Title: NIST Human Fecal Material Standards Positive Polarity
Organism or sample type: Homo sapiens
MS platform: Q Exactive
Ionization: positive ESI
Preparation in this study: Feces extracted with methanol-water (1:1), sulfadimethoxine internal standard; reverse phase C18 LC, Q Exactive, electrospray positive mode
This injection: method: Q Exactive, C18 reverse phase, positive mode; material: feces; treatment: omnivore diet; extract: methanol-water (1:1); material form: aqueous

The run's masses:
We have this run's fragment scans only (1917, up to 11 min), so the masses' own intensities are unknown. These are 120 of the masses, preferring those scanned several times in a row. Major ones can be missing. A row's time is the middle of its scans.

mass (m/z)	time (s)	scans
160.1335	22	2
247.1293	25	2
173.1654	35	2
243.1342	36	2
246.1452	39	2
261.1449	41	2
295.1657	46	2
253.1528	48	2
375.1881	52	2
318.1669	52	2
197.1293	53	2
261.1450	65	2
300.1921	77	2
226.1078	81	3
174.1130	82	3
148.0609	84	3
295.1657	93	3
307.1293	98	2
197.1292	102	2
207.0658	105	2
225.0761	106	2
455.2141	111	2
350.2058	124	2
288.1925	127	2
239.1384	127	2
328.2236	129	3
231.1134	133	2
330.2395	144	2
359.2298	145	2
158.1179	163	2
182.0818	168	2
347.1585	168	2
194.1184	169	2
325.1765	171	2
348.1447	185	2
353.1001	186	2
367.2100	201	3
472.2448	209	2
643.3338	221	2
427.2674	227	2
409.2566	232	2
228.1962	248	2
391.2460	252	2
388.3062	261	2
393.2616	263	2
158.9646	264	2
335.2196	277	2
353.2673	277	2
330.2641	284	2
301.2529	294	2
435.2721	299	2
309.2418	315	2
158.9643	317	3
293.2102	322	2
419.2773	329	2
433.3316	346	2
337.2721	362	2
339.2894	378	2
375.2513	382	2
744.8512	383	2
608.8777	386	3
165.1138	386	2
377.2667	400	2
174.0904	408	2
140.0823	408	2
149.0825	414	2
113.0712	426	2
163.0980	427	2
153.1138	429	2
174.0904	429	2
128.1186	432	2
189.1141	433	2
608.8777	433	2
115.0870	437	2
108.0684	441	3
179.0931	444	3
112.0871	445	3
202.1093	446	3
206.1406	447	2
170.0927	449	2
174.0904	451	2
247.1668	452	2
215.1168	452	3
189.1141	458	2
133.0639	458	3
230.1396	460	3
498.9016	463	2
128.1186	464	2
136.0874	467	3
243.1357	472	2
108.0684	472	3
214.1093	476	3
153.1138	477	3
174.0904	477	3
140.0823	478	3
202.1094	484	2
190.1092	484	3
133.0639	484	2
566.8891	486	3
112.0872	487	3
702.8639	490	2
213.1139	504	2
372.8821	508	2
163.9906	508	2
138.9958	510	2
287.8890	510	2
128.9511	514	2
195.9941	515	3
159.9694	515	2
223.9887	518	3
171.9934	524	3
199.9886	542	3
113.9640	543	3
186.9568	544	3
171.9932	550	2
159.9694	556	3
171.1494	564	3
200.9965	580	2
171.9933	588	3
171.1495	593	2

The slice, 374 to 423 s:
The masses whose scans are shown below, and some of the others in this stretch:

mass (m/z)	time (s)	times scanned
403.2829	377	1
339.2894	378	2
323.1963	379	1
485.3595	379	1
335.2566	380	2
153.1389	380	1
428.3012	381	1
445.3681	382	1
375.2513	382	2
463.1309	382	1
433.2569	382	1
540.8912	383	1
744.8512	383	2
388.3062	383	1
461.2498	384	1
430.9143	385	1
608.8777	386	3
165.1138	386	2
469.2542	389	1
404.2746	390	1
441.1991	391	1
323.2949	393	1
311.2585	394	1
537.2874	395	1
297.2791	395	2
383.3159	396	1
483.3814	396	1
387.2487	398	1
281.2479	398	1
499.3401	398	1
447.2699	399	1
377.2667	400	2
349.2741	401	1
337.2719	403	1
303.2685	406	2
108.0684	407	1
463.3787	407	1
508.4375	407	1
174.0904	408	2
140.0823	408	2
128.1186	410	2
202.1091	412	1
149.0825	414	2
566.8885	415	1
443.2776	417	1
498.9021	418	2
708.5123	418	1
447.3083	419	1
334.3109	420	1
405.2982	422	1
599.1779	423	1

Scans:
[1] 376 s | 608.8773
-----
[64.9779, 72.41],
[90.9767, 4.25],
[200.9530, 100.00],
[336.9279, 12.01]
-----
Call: Reads as inorganic or metal-containing ion. Confidence 0.80.

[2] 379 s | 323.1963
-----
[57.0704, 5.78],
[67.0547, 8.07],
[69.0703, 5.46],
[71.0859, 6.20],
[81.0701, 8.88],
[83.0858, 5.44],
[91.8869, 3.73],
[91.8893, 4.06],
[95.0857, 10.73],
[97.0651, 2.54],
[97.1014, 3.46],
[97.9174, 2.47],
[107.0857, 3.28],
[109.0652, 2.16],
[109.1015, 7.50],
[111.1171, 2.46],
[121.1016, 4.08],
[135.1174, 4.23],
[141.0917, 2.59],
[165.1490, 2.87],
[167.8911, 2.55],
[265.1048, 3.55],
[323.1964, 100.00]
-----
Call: Ion formula probably C17H27N2O4+. The call may need more than this one scan. Confidence 0.66.
Structure candidates for C17H26N2O4 [M+H]+, most likely first: CCCC(=O)NC(CCCCNCc1ccccc1O)C(=O)O (in silico) (12%) | not listed (88%)

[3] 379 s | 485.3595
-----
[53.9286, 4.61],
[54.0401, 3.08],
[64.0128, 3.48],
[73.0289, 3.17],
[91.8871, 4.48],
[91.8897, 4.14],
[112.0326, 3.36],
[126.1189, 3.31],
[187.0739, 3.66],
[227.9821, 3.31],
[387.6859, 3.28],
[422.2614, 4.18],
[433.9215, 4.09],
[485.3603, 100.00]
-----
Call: Ion formula probably C29H50NaO4+. This ion alone may not settle the call.

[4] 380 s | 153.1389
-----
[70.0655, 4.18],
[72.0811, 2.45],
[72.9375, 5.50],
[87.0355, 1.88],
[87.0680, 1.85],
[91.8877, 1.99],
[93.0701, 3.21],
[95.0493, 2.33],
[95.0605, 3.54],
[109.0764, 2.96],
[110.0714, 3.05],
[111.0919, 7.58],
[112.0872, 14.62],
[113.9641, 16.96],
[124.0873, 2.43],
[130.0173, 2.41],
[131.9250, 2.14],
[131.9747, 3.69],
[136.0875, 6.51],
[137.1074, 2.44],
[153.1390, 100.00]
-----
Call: Ion formula probably C9H17N2+. This ion alone may not settle the call.

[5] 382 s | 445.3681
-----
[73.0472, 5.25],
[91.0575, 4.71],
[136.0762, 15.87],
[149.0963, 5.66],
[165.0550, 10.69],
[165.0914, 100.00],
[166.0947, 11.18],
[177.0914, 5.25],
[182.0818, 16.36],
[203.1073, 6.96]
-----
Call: Assigned ions: 203.1073 C13H15O2+, 165.0914 C10H13O2+, 165.0550 C9H9O3+, 149.0963 C10H13O+. Likely formula C29H48O3 ([M+H]+, ion C29H49O3+). Confidence 0.84. Likely class: Prenol lipids.

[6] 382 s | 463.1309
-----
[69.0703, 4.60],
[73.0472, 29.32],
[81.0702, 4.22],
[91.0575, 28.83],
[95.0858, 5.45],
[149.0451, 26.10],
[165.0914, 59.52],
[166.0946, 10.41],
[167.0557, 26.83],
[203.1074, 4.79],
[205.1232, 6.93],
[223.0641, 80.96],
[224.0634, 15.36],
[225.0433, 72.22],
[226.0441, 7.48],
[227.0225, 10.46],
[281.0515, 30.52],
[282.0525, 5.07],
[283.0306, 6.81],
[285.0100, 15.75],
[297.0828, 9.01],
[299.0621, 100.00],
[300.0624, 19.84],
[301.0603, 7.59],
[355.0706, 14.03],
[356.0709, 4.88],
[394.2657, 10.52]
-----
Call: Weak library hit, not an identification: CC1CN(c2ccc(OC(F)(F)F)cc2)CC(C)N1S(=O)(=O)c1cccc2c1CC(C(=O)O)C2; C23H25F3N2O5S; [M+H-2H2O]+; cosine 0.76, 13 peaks. No formula scored well. By mass alone: 149.0451 C5H9O5+, 95.0858 C7H11+.

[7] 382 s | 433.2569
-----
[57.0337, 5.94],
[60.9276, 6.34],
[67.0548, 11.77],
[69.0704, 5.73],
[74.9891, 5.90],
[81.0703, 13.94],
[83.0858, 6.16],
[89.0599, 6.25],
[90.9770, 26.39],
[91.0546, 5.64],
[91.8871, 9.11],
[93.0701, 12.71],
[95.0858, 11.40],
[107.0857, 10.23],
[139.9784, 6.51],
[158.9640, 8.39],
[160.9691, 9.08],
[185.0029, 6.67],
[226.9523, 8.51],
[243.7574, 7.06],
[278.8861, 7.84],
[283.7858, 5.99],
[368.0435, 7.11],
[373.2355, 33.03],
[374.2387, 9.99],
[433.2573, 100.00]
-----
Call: Ion formula C23H38NaO6+; adduct and structure open.

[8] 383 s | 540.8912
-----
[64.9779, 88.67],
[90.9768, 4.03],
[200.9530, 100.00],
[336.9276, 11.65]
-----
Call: Reads as inorganic or metal-containing ion. Confidence 0.80.

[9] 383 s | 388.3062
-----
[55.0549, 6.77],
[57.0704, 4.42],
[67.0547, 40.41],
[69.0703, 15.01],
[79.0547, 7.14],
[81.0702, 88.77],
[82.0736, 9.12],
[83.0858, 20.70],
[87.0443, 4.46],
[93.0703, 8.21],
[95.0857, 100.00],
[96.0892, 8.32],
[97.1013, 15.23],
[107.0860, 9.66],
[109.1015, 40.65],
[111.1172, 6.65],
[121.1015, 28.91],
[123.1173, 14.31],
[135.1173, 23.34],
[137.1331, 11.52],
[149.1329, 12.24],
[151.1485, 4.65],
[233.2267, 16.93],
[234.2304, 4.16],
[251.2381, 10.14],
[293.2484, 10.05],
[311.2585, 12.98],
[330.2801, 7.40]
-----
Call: Tentatively 1,4r-diacetoxy-2r-hydroxy-n-heptadeca-16-ene, C=CCCCCCCCCCCCC(CC(O)COC(C)=O)OC(C)=O or a related isomer (C21H38O5, [M+NH4]+). Confidence 0.51. Likely class: Fatty Acyls.
Structure candidates for C21H38O5 [M+NH4]+, most likely first: 1,4r-diacetoxy-2r-hydroxy-n-heptadeca-16-ene, C=CCCCCCCCCCCCC(CC(O)COC(C)=O)OC(C)=O (23%) | 1,2r-diacetoxy-4r-hydroxy-n-heptadeca-16-ene, C=CCCCCCCCCCCCC(O)CC(COC(C)=O)OC(C)=O (10%) | [(2R,4R)-2-acetyloxy-1-hydroxyheptadec-16-en-4-yl] acetate, C=CCCCCCCCCCCCC(CC(CO)OC(C)=O)OC(C)=O (6%) | not listed (61%)

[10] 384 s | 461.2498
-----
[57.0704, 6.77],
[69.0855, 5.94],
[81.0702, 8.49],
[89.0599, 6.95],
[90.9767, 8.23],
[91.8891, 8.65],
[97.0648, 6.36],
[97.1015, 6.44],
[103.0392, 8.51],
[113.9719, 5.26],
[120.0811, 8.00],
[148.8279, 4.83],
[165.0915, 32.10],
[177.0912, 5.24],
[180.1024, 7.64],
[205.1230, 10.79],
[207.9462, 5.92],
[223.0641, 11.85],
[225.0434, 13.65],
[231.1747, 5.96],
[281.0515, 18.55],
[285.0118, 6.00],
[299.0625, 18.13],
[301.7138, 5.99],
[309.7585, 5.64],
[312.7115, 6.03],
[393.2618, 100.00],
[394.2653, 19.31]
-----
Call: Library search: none. Candidate ion formulas, none certain: C21H37N2O9+, score 0.19. By mass alone: 120.0811 C8H10N+, 103.0392 C4H7O3+, 89.0599 C4H9O2+, 81.0702 C6H9+, 57.0704 C4H9+.

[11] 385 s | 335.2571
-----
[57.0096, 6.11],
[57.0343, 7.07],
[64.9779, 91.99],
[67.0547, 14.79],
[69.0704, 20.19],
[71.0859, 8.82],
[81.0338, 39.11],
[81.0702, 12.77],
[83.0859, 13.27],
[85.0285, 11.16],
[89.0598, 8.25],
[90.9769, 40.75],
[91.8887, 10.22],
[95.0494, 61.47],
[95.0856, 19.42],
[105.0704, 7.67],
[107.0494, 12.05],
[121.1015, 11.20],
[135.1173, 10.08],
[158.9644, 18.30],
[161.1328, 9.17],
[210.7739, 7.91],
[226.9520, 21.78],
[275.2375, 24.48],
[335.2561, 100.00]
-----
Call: Ion formula probably C19H36NaO3+. A better scan would help confirm this. Confidence 0.72.

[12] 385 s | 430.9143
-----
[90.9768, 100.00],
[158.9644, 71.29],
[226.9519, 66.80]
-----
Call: Reads as salt cluster ion. Confidence 0.84.

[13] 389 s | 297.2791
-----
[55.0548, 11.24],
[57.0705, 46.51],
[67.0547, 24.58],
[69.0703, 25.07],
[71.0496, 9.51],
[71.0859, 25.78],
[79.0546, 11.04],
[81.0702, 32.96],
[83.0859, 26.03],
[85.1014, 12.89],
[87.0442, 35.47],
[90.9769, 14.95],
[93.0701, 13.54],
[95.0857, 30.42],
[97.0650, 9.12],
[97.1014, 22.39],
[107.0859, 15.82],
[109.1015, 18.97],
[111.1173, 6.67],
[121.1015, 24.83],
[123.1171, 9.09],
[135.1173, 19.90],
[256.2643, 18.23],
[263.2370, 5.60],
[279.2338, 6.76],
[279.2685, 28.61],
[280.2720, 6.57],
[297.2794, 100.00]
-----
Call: Ion formula C19H37O2+; adduct and structure open. Confidence 1.00.

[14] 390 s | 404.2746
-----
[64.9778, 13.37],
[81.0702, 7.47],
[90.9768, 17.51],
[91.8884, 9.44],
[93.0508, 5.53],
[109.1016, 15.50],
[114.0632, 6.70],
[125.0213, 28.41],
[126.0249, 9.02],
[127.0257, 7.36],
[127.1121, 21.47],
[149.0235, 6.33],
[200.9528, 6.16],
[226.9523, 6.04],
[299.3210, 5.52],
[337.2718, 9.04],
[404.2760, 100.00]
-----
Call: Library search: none. No formula scored well. By mass alone: 127.1121 C8H15O+, 109.1016 C8H13+, 81.0702 C6H9+.

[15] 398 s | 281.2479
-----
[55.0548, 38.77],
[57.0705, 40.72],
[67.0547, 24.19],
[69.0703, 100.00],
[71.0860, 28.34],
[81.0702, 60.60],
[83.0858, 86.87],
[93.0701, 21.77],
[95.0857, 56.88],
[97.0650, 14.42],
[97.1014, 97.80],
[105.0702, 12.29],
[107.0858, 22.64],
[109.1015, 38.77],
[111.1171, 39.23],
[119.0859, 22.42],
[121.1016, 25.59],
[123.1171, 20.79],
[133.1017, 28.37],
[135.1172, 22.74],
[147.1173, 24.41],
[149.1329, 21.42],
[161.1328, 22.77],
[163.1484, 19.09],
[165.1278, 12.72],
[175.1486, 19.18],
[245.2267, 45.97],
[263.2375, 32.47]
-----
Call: Peaks explained: 245.2267 C18H29+, 97.1014 C7H13+, 95.0857 C7H11+, 83.0858 C6H11+, 81.0702 C6H9+, 69.0703 C5H9+. Ion formula C18H33O2+; adduct and structure open. Confidence 1.00. Likely class: Fatty Acyls.

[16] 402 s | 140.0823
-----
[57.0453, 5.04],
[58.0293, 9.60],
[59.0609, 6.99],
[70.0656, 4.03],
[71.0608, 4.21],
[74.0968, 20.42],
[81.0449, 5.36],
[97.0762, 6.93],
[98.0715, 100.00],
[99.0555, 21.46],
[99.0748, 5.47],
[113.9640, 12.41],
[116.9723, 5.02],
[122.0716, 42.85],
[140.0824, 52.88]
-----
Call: Likely formula C6H9N3O ([M+H]+, ion C6H10N3O+). Confidence 0.83.

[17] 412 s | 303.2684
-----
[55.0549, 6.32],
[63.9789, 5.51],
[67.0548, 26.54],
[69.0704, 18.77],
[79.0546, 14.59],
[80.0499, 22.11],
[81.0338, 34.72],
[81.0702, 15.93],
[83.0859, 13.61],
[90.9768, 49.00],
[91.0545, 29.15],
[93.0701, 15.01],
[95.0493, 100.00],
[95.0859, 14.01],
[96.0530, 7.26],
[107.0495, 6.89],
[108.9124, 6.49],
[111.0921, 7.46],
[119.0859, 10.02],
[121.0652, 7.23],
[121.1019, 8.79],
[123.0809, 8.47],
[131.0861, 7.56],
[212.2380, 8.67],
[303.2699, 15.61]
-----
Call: Ion formula C21H35O+; adduct and structure open. Confidence 0.96.
Structure candidates for C21H34O [M+H]+, most likely first: 2-[(8Z,11Z)-heptadeca-8,11-dienyl]furan, CCCCCC=CCC=CCCCCCCCc1ccco1 (25%) | 3-[(3E,7E)-4,8-dimethylpentadeca-3,7-dienyl]furan, CCCCCCCC(C)=CCCC(C)=CCCc1ccoc1 (4%) | not listed (71%)

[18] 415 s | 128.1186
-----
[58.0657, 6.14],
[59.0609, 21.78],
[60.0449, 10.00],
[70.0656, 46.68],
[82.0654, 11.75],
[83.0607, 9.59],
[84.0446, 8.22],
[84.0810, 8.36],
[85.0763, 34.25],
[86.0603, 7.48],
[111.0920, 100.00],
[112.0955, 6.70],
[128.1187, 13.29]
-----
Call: Ion formula C6H14N3+; adduct and structure open. Confidence 1.00.
Structure candidates for C6H13N3 [M+H]+, most likely first: 2-(2-methyl-4,5-dihydroimidazol-1-yl)ethanamine, CC1=NCCN1CCN (10%) | not listed (90%)

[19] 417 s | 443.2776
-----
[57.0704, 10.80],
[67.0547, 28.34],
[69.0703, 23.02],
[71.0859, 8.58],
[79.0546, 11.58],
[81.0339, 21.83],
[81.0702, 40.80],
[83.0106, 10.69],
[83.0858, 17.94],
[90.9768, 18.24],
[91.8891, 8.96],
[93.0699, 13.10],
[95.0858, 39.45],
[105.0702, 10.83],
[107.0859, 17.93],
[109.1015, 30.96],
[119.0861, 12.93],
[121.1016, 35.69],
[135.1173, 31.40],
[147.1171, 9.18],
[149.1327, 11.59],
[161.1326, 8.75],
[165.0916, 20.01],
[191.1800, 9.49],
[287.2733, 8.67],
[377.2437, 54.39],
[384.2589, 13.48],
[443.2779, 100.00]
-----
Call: Assigned ions: 135.1173 C10H15+, 121.1016 C9H13+, 95.0858 C7H11+, 81.0702 C6H9+. Likely formula C25H40O5 ([M+Na]+, ion C25H40NaO5+). Confidence 0.94.

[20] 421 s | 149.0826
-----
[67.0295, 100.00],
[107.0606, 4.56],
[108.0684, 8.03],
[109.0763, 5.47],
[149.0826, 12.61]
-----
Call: Ion formula C7H9N4+; adduct and structure open. Confidence 1.00.

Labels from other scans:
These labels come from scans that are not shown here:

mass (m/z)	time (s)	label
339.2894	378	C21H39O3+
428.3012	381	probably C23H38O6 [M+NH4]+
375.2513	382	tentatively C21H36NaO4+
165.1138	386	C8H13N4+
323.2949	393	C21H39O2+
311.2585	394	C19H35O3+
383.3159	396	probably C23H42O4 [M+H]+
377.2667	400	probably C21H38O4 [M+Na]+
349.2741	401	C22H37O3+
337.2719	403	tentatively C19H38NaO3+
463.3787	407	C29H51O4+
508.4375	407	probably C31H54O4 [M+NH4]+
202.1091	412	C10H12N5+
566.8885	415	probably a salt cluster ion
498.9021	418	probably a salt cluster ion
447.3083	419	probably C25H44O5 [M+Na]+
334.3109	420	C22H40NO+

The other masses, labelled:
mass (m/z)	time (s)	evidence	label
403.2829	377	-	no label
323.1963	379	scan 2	tentatively C17H27N2O4+
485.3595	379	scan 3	tentatively C29H50NaO4+
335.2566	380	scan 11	tentatively C19H36NaO3+
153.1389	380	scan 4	tentatively C9H17N2+
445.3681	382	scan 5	probably C29H48O3 [M+H]+
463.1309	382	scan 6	no label
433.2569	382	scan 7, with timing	probably [M+Na]+ of the molecule that gives 428.3012 (C23H38O6)
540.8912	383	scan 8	probably an inorganic or metal-containing ion
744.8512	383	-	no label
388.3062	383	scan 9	tentatively 1,4r-diacetoxy-2r-hydroxy-n-heptadeca-16-ene or an isomer, C21H38O5 [M+NH4]+
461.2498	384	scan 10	no label
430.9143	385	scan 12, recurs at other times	probably a salt cluster ion (perhaps background, or a peak's tail)
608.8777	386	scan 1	probably an inorganic or metal-containing ion
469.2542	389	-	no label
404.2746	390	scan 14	no label
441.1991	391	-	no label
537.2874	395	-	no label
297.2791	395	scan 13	C19H37O2+
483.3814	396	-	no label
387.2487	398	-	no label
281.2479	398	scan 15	C18H33O2+
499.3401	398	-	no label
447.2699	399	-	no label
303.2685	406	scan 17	C21H35O+
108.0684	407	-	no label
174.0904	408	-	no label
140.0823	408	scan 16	probably C6H9N3O [M+H]+
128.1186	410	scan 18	C6H14N3+
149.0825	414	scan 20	C7H9N4+
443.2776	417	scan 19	probably C25H40O5 [M+Na]+
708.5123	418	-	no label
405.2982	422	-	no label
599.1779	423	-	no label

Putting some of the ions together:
- At 381 s, 2 masses probably come from one molecule, C23H38O6: 428.3012 [M+NH4]+ and 433.2569 [M+Na]+.